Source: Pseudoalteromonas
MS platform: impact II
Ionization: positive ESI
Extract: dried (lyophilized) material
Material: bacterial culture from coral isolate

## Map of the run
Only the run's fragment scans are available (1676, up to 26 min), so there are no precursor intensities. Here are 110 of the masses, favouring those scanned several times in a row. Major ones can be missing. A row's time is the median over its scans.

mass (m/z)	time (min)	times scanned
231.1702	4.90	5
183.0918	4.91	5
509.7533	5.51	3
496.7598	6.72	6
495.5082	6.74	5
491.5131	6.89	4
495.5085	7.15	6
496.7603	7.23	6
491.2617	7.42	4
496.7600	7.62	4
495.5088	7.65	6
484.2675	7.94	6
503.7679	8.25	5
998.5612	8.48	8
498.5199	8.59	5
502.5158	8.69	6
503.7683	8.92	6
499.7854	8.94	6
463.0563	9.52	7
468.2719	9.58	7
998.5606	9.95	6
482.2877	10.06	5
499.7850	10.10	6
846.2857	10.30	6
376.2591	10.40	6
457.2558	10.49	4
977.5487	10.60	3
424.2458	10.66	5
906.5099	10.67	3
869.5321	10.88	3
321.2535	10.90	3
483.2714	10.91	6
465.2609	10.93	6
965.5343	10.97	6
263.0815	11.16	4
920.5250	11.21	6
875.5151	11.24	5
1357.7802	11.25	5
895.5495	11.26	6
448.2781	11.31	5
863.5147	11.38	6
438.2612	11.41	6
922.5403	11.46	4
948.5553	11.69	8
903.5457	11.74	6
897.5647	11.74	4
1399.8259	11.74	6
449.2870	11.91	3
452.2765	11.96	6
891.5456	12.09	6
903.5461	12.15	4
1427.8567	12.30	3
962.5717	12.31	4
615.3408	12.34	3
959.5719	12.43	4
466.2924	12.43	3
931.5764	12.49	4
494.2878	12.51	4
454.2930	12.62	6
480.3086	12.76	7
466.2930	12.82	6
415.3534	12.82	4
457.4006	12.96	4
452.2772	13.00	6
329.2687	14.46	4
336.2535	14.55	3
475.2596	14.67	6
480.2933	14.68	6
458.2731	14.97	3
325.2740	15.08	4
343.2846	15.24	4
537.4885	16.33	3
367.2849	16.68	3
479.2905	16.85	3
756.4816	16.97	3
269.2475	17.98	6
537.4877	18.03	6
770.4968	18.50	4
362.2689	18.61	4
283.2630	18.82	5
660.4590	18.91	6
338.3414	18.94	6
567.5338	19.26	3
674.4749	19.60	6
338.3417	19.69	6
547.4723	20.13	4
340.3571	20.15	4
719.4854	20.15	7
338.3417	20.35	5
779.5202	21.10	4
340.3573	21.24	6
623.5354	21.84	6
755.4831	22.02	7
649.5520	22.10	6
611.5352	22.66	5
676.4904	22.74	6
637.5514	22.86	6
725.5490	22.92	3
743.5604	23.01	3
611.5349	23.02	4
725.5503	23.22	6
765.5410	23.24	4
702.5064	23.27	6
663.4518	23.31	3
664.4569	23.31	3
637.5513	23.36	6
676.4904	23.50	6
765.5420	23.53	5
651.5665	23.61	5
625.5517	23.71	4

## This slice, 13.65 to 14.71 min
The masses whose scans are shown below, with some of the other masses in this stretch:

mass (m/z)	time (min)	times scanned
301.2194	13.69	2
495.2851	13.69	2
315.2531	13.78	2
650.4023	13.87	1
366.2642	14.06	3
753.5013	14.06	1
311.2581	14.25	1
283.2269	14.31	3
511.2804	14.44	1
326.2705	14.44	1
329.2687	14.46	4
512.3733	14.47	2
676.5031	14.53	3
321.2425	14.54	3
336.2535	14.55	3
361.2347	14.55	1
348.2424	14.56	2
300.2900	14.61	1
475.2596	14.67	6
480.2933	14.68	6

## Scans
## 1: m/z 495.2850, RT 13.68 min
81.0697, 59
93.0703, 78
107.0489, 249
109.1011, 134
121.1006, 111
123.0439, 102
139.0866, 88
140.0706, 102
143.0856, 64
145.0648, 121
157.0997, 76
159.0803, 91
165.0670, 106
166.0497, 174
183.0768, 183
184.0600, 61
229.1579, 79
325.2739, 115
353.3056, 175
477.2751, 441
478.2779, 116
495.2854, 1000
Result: Composition C29H39N2O5+; not identified further. Estimated probability 0.94.
Peak assignments:
81.0697 C6H9+
93.0703 C7H9+
107.0489 C7H7O+
109.1011 C8H13+
121.1006 C9H13+
123.0439 C7H7O2+
139.0866 C7H11N2O+
140.0706 C7H10NO2+
143.0856 C11H11+
145.0648 C10H9O+
159.0803 C11H11O+
166.0497 C8H8NO3+
183.0768 C8H11N2O3+
184.0600 C8H10NO4+
229.1579 C16H21O+
477.2751 C29H37N2O4+ (loss of H2O)
495.2854 C29H39N2O5+ (precursor)

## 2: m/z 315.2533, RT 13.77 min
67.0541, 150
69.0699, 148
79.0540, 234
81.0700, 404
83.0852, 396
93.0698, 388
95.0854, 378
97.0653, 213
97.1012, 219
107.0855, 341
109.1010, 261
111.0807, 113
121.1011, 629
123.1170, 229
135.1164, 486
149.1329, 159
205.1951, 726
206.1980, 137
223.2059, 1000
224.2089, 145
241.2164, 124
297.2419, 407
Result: C18H35O4+; most likely C18H34O4 as [M+H]+. No structure assigned. Estimated probability 0.98. Likely class: Glycerolipids.
Peak assignments:
67.0541 C5H7+
69.0699 C5H9+
79.0540 C6H7+
81.0700 C6H9+
83.0852 C6H11+
93.0698 C7H9+
95.0854 C7H11+
97.0653 C6H9O+
97.1012 C7H13+
107.0855 C8H11+
109.1010 C8H13+
111.0807 C7H11O+
121.1011 C9H13+
123.1170 C9H15+
135.1164 C10H15+
149.1329 C11H17+
205.1951 C15H25+
223.2059 C15H27O+ (loss of C3H8O3)
241.2164 C15H29O2+ (loss of C3H6O2)
297.2419 C18H33O3+ (loss of H2O)

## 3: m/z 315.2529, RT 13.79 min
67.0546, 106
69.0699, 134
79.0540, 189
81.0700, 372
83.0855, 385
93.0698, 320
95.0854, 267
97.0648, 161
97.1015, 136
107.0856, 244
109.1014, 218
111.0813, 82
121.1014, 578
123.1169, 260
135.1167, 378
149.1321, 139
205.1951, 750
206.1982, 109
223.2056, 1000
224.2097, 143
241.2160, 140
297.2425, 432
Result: C18H35O4+; most likely C18H34O4 as [M+H]+. No structure assigned. Estimated probability 0.98. Likely class: Glycerolipids.
Peak assignments:
67.0546 C5H7+
69.0699 C5H9+
79.0540 C6H7+
81.0700 C6H9+
83.0855 C6H11+
93.0698 C7H9+
95.0854 C7H11+
97.0648 C6H9O+
97.1015 C7H13+
107.0856 C8H11+
109.1014 C8H13+
111.0813 C7H11O+
121.1014 C9H13+
123.1169 C9H15+
135.1167 C10H15+
149.1321 C11H17+
205.1951 C15H25+
223.2056 C15H27O+ (loss of C3H8O3)
241.2160 C15H29O2+ (loss of C3H6O2)
297.2425 C18H33O3+ (loss of H2O)

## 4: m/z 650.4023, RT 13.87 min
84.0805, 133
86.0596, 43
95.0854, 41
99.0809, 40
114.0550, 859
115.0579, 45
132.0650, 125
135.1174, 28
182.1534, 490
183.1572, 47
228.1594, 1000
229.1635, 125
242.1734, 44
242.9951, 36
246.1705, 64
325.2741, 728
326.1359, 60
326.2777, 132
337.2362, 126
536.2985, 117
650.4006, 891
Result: Best ion formula, uncertain: C32H61NO10P+. Estimated probability 0.64.
Peak assignments:
84.0805 C5H10N+
86.0596 C4H8NO+
95.0854 C7H11+
99.0809 C6H11O+
114.0550 C5H8NO2+
132.0650 C5H10NO3+
182.1534 C11H20NO+
228.1594 C12H22NO3+
246.1705 C12H24NO4+
325.2741 C20H37O3+
326.1359 C12H25NO7P+
337.2362 C20H33O4+
536.2985 C25H47NO9P+
650.4006 C32H61NO10P+ (precursor)
Structure candidates for C32H60NO10P [M+H]+, most likely first:
CCCCCCCC=CCCCCCCCC(=O)OCC(O)COP(=O)(O)OCC(NC(=O)CCCCCCCC)C(=O)O: 29%
something else: 71%

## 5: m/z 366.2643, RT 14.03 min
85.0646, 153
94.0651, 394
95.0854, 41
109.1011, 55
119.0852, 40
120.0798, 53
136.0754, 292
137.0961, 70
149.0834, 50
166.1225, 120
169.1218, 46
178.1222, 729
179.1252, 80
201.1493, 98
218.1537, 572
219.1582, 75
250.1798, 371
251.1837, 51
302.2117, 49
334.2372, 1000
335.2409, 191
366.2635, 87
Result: C21H36NO4+; most likely C21H35NO4 as [M+H]+. No structure assigned. Estimated probability 0.98.
Peak assignments:
85.0646 C5H9O+
94.0651 C6H8N+
95.0854 C7H11+
109.1011 C8H13+
119.0852 C9H11+
120.0798 C8H10N+
136.0754 C8H10NO+
137.0961 C9H13O+
166.1225 C10H16NO+
169.1218 C10H17O2+
178.1222 C11H16NO+
201.1493 C11H21O3+
218.1537 C14H20NO+
250.1798 C15H24NO2+
302.2117 C19H28NO2+
334.2372 C20H32NO3+ (loss of CH4O)
366.2635 C21H36NO4+ (precursor)

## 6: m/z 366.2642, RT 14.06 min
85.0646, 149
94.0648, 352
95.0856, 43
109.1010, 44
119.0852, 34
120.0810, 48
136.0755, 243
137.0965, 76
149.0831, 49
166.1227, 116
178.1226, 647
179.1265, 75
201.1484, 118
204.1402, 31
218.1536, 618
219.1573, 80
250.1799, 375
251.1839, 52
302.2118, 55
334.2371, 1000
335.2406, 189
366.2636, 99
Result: C21H36NO4+; most likely C21H35NO4 as [M+H]+. No structure assigned. Estimated probability 0.98.
Peak assignments:
85.0646 C5H9O+
94.0648 C6H8N+
95.0856 C7H11+
109.1010 C8H13+
120.0810 C8H10N+
136.0755 C8H10NO+
137.0965 C9H13O+
166.1227 C10H16NO+
178.1226 C11H16NO+
201.1484 C11H21O3+
218.1536 C14H20NO+
250.1799 C15H24NO2+
302.2118 C19H28NO2+
334.2371 C20H32NO3+ (loss of CH4O)
366.2636 C21H36NO4+ (precursor)

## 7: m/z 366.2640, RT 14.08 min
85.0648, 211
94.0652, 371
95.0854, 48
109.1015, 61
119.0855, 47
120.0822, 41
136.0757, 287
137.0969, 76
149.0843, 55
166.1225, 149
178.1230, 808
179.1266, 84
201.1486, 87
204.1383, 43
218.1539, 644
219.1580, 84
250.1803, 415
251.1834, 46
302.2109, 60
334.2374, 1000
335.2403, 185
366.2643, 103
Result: C21H36NO4+; most likely C21H35NO4 as [M+H]+. No structure assigned. Estimated probability 0.98.
Peak assignments:
85.0648 C5H9O+
94.0652 C6H8N+
95.0854 C7H11+
109.1015 C8H13+
119.0855 C9H11+
136.0757 C8H10NO+
137.0969 C9H13O+
166.1225 C10H16NO+
178.1230 C11H16NO+
201.1486 C11H21O3+
204.1383 C13H18NO+
218.1539 C14H20NO+
250.1803 C15H24NO2+
302.2109 C19H28NO2+
334.2374 C20H32NO3+ (loss of CH4O)
366.2643 C21H36NO4+ (precursor)

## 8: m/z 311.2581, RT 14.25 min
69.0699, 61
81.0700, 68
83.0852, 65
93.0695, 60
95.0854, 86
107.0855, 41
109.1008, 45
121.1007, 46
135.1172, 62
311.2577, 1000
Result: Composition C19H35O3+; not identified further. Estimated probability 0.99. Likely class: Glycerolipids.
Peak assignments:
69.0699 C5H9+
81.0700 C6H9+
83.0852 C6H11+
93.0695 C7H9+
95.0854 C7H11+
107.0855 C8H11+
109.1008 C8H13+
121.1007 C9H13+
135.1172 C10H15+
311.2577 C19H35O3+ (precursor)

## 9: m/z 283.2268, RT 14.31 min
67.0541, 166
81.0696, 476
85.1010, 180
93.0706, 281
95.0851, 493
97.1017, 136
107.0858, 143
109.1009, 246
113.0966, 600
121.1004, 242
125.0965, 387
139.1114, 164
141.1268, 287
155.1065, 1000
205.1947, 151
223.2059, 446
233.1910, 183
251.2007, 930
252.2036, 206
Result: Composition C17H31O3+; not identified further. Estimated probability 1.00.
Peak assignments:
67.0541 C5H7+
81.0696 C6H9+
85.1010 C6H13+
93.0706 C7H9+
95.0851 C7H11+
97.1017 C7H13+
107.0858 C8H11+
109.1009 C8H13+
113.0966 C7H13O+
121.1004 C9H13+
125.0965 C8H13O+
139.1114 C9H15O+
141.1268 C9H17O+
155.1065 C9H15O2+
205.1947 C15H25+ (loss of C2H6O3)
223.2059 C15H27O+ (loss of C2H4O2)
251.2007 C16H27O2+ (loss of CH4O)

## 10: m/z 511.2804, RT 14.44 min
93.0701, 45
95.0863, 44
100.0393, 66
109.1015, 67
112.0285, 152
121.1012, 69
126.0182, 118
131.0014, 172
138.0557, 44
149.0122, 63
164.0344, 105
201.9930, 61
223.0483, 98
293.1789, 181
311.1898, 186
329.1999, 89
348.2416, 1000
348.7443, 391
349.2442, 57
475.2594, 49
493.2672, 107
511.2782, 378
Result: Best ion formula, uncertain: C29H39N2O6+. Estimated probability 0.53.
Peak assignments:
93.0701 C7H9+
95.0863 C7H11+
100.0393 C4H6NO2+
109.1015 C8H13+
121.1012 C9H13+
126.0182 C5H4NO3+
138.0557 C7H8NO2+
164.0344 C8H6NO3+
329.1999 C23H25N2+
348.2416 C20H32N2O3+•
475.2594 C29H35N2O4+ (loss of 2 H2O)
511.2782 C29H39N2O6+ (precursor)

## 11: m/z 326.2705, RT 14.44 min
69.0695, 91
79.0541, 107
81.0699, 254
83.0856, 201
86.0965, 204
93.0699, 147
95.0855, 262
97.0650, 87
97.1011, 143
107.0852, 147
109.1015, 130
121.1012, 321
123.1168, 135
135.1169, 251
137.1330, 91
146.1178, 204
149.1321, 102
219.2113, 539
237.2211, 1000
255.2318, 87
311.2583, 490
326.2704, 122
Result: Best ion formula, uncertain: C19H36NO3+. Estimated probability 0.80.
Peak assignments:
69.0695 C5H9+
79.0541 C6H7+
81.0699 C6H9+
83.0856 C6H11+
86.0965 C5H12N+
93.0699 C7H9+
95.0855 C7H11+
97.0650 C6H9O+
97.1011 C7H13+
107.0852 C8H11+
109.1015 C8H13+
121.1012 C9H13+
123.1168 C9H15+
135.1169 C10H15+
137.1330 C10H17+
146.1178 C7H16NO2+
149.1321 C11H17+
219.2113 C16H27+
237.2211 C16H29O+ (loss of C3H7NO2)
255.2318 C16H31O2+ (loss of C3H5NO)
326.2704 C19H36NO3+ (precursor)

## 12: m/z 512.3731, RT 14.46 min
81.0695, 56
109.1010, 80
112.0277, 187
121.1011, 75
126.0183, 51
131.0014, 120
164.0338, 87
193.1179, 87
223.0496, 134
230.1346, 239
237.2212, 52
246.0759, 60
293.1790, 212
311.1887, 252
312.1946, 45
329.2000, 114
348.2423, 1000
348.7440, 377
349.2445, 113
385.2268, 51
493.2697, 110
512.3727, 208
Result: Low-mass fragments fit 126.0183 C5H4NO3+, 121.1011 C9H13+, 109.1010 C8H13+, 81.0695 C6H9+.

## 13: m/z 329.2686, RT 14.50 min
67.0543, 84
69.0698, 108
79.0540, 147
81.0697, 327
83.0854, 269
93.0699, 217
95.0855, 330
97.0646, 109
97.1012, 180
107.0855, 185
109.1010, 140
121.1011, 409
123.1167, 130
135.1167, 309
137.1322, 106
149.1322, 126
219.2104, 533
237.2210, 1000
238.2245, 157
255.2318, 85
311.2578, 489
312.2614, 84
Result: Composition C19H37O4+; not identified further. Estimated probability 1.00.
Peak assignments:
67.0543 C5H7+
69.0698 C5H9+
79.0540 C6H7+
81.0697 C6H9+
83.0854 C6H11+
93.0699 C7H9+
95.0855 C7H11+
97.0646 C6H9O+
97.1012 C7H13+
107.0855 C8H11+
109.1010 C8H13+
121.1011 C9H13+
123.1167 C9H15+
135.1167 C10H15+
137.1322 C10H17+
149.1322 C11H17+
219.2104 C16H27+
237.2210 C16H29O+ (loss of C3H8O3)
255.2318 C16H31O2+ (loss of C3H6O2)
311.2578 C19H35O3+ (loss of H2O)

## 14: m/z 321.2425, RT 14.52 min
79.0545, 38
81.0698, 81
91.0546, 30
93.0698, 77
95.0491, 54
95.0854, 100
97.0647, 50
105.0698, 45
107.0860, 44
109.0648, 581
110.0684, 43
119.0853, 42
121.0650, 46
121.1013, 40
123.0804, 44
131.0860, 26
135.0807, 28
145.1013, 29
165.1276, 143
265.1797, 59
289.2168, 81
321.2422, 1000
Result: Level 3: related to FA 18:3 methyl ester, with +CO (+27.9949 Da). Formula C20H32O3, [M+H]+. Treat the relationship as a lead only.
Peak assignments:
79.0545 C6H7+
81.0698 C6H9+
91.0546 C7H7+
93.0698 C7H9+
95.0491 C6H7O+
95.0854 C7H11+
97.0647 C6H9O+
105.0698 C8H9+
107.0860 C8H11+
109.0648 C7H9O+
119.0853 C9H11+
121.0650 C8H9O+
121.1013 C9H13+
123.0804 C8H11O+
131.0860 C10H11+
135.0807 C9H11O+
145.1013 C11H13+
165.1276 C11H17O+
289.2168 C19H29O2+ (loss of CH4O)
321.2422 C20H33O3+ (precursor)

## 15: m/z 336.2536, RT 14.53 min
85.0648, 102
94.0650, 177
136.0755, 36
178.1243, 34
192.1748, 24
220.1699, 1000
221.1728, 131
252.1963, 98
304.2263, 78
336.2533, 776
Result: C20H34NO3+; most likely C20H33NO3 as [M+H]+. No structure assigned. Estimated probability 0.72.
Peak assignments:
85.0648 C5H9O+
94.0650 C6H8N+
220.1699 C14H22NO+
252.1963 C15H26NO2+ (loss of C5H8O)
304.2263 C19H30NO2+ (loss of CH4O)
336.2533 C20H34NO3+ (precursor)

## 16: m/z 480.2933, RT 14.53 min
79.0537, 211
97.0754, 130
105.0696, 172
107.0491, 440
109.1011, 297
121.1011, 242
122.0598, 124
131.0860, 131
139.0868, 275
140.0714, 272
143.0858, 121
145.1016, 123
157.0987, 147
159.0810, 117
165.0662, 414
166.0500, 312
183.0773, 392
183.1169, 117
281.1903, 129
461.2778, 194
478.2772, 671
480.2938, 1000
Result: Low-mass fragments fit 145.1016 C11H13+, 143.0858 C11H11+, 139.0868 C7H11N2O+, 131.0860 C10H11+, 122.0598 C7H8NO+, 121.1011 C9H13+, 109.1011 C8H13+, 107.0491 C7H7O+, 105.0696 C8H9+, 97.0754 C5H9N2+, 79.0537 C6H7+.

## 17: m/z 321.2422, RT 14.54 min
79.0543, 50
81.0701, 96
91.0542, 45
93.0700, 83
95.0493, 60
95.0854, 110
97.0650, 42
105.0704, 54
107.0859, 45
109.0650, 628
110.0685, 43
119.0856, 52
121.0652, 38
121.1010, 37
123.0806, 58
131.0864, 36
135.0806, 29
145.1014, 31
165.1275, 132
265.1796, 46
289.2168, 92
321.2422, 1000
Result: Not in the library, but it fragments like FA 18:3 methyl ester offset by +27.9949 = +CO. Ion C20H33O3+, neutral C20H32O3. The link is tentative.
Peak assignments:
79.0543 C6H7+
81.0701 C6H9+
91.0542 C7H7+
93.0700 C7H9+
95.0493 C6H7O+
95.0854 C7H11+
97.0650 C6H9O+
105.0704 C8H9+
107.0859 C8H11+
109.0650 C7H9O+
119.0856 C9H11+
121.0652 C8H9O+
121.1010 C9H13+
123.0806 C8H11O+
131.0864 C10H11+
135.0806 C9H11O+
145.1014 C11H13+
165.1275 C11H17O+
289.2168 C19H29O2+ (loss of CH4O)
321.2422 C20H33O3+ (precursor)

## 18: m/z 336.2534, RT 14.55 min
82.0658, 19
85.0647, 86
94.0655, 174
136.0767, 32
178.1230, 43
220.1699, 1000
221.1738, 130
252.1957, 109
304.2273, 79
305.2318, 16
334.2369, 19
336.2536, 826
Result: C20H34NO3+; most likely C20H33NO3 as [M+H]+. No structure assigned. Estimated probability 0.72.
Peak assignments:
85.0647 C5H9O+
94.0655 C6H8N+
178.1230 C11H16NO+
220.1699 C14H22NO+
252.1957 C15H26NO2+ (loss of C5H8O)
304.2273 C19H30NO2+ (loss of CH4O)
336.2536 C20H34NO3+ (precursor)

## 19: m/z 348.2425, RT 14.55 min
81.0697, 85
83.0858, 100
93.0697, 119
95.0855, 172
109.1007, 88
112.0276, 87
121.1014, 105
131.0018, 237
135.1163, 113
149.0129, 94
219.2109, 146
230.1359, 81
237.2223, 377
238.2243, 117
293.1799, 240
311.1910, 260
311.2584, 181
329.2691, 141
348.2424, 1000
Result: Low-mass fragments fit 135.1163 C10H15+, 121.1014 C9H13+, 109.1007 C8H13+, 95.0855 C7H11+, 93.0697 C7H9+, 83.0858 C6H11+, 81.0697 C6H9+.

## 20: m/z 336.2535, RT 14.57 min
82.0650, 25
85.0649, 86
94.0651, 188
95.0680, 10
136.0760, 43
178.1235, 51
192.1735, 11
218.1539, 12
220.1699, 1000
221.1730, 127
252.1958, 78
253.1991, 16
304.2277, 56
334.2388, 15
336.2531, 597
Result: C20H34NO3+; most likely C20H33NO3 as [M+H]+. No structure assigned. Estimated probability 0.72.
Peak assignments:
85.0649 C5H9O+
94.0651 C6H8N+
136.0760 C8H10NO+
178.1235 C11H16NO+
220.1699 C14H22NO+
252.1958 C15H26NO2+ (loss of C5H8O)
304.2277 C19H30NO2+ (loss of CH4O)
336.2531 C20H34NO3+ (precursor)

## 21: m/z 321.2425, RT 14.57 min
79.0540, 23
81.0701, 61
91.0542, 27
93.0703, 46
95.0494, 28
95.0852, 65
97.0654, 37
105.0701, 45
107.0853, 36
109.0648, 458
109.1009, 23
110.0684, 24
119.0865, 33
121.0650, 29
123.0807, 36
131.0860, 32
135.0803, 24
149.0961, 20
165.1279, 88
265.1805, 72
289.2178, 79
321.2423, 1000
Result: Composition C20H33O3+; not identified further. Estimated probability 1.00.
Peak assignments:
79.0540 C6H7+
81.0701 C6H9+
91.0542 C7H7+
93.0703 C7H9+
95.0494 C6H7O+
95.0852 C7H11+
97.0654 C6H9O+
105.0701 C8H9+
107.0853 C8H11+
109.0648 C7H9O+
109.1009 C8H13+
121.0650 C8H9O+
123.0807 C8H11O+
131.0860 C10H11+
135.0803 C9H11O+
149.0961 C10H13O+
165.1279 C11H17O+
265.1805 C16H25O3+ (loss of C4H8)
321.2423 C20H33O3+ (precursor)

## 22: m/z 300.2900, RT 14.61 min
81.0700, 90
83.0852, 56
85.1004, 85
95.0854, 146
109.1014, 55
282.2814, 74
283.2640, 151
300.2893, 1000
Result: Composition C18H38NO2+; not identified further. Estimated probability 1.00. Likely class: Organonitrogen compounds.
Peak assignments:
81.0700 C6H9+
83.0852 C6H11+
85.1004 C6H13+
95.0854 C7H11+
109.1014 C8H13+
283.2640 C18H35O2+ (loss of NH3)
300.2893 C18H38NO2+ (precursor)

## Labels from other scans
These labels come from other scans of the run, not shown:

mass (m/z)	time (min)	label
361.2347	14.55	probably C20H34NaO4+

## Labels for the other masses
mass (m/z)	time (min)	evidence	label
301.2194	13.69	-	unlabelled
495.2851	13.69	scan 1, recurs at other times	C29H39N2O5+ (perhaps background, or a peak's tail)
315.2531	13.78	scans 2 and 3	probably C18H34O4 [M+H]+
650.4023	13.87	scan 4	tentatively C32H61NO10P+
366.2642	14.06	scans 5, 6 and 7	probably C21H35NO4 [M+H]+
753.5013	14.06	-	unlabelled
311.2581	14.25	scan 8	C19H35O3+
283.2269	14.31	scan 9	C17H31O3+
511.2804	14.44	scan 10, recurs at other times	tentatively C29H39N2O6+ (perhaps background, or a peak's tail)
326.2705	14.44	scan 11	tentatively C19H36NO3+
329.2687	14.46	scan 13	C19H37O4+
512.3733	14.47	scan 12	unlabelled
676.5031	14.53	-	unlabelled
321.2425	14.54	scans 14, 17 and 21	probably C20H32O3 [M+H]+
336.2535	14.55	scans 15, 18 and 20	probably C20H33NO3 [M+H]+
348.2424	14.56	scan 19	unlabelled
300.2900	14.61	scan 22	C18H38NO2+
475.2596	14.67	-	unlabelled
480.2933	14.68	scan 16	unlabelled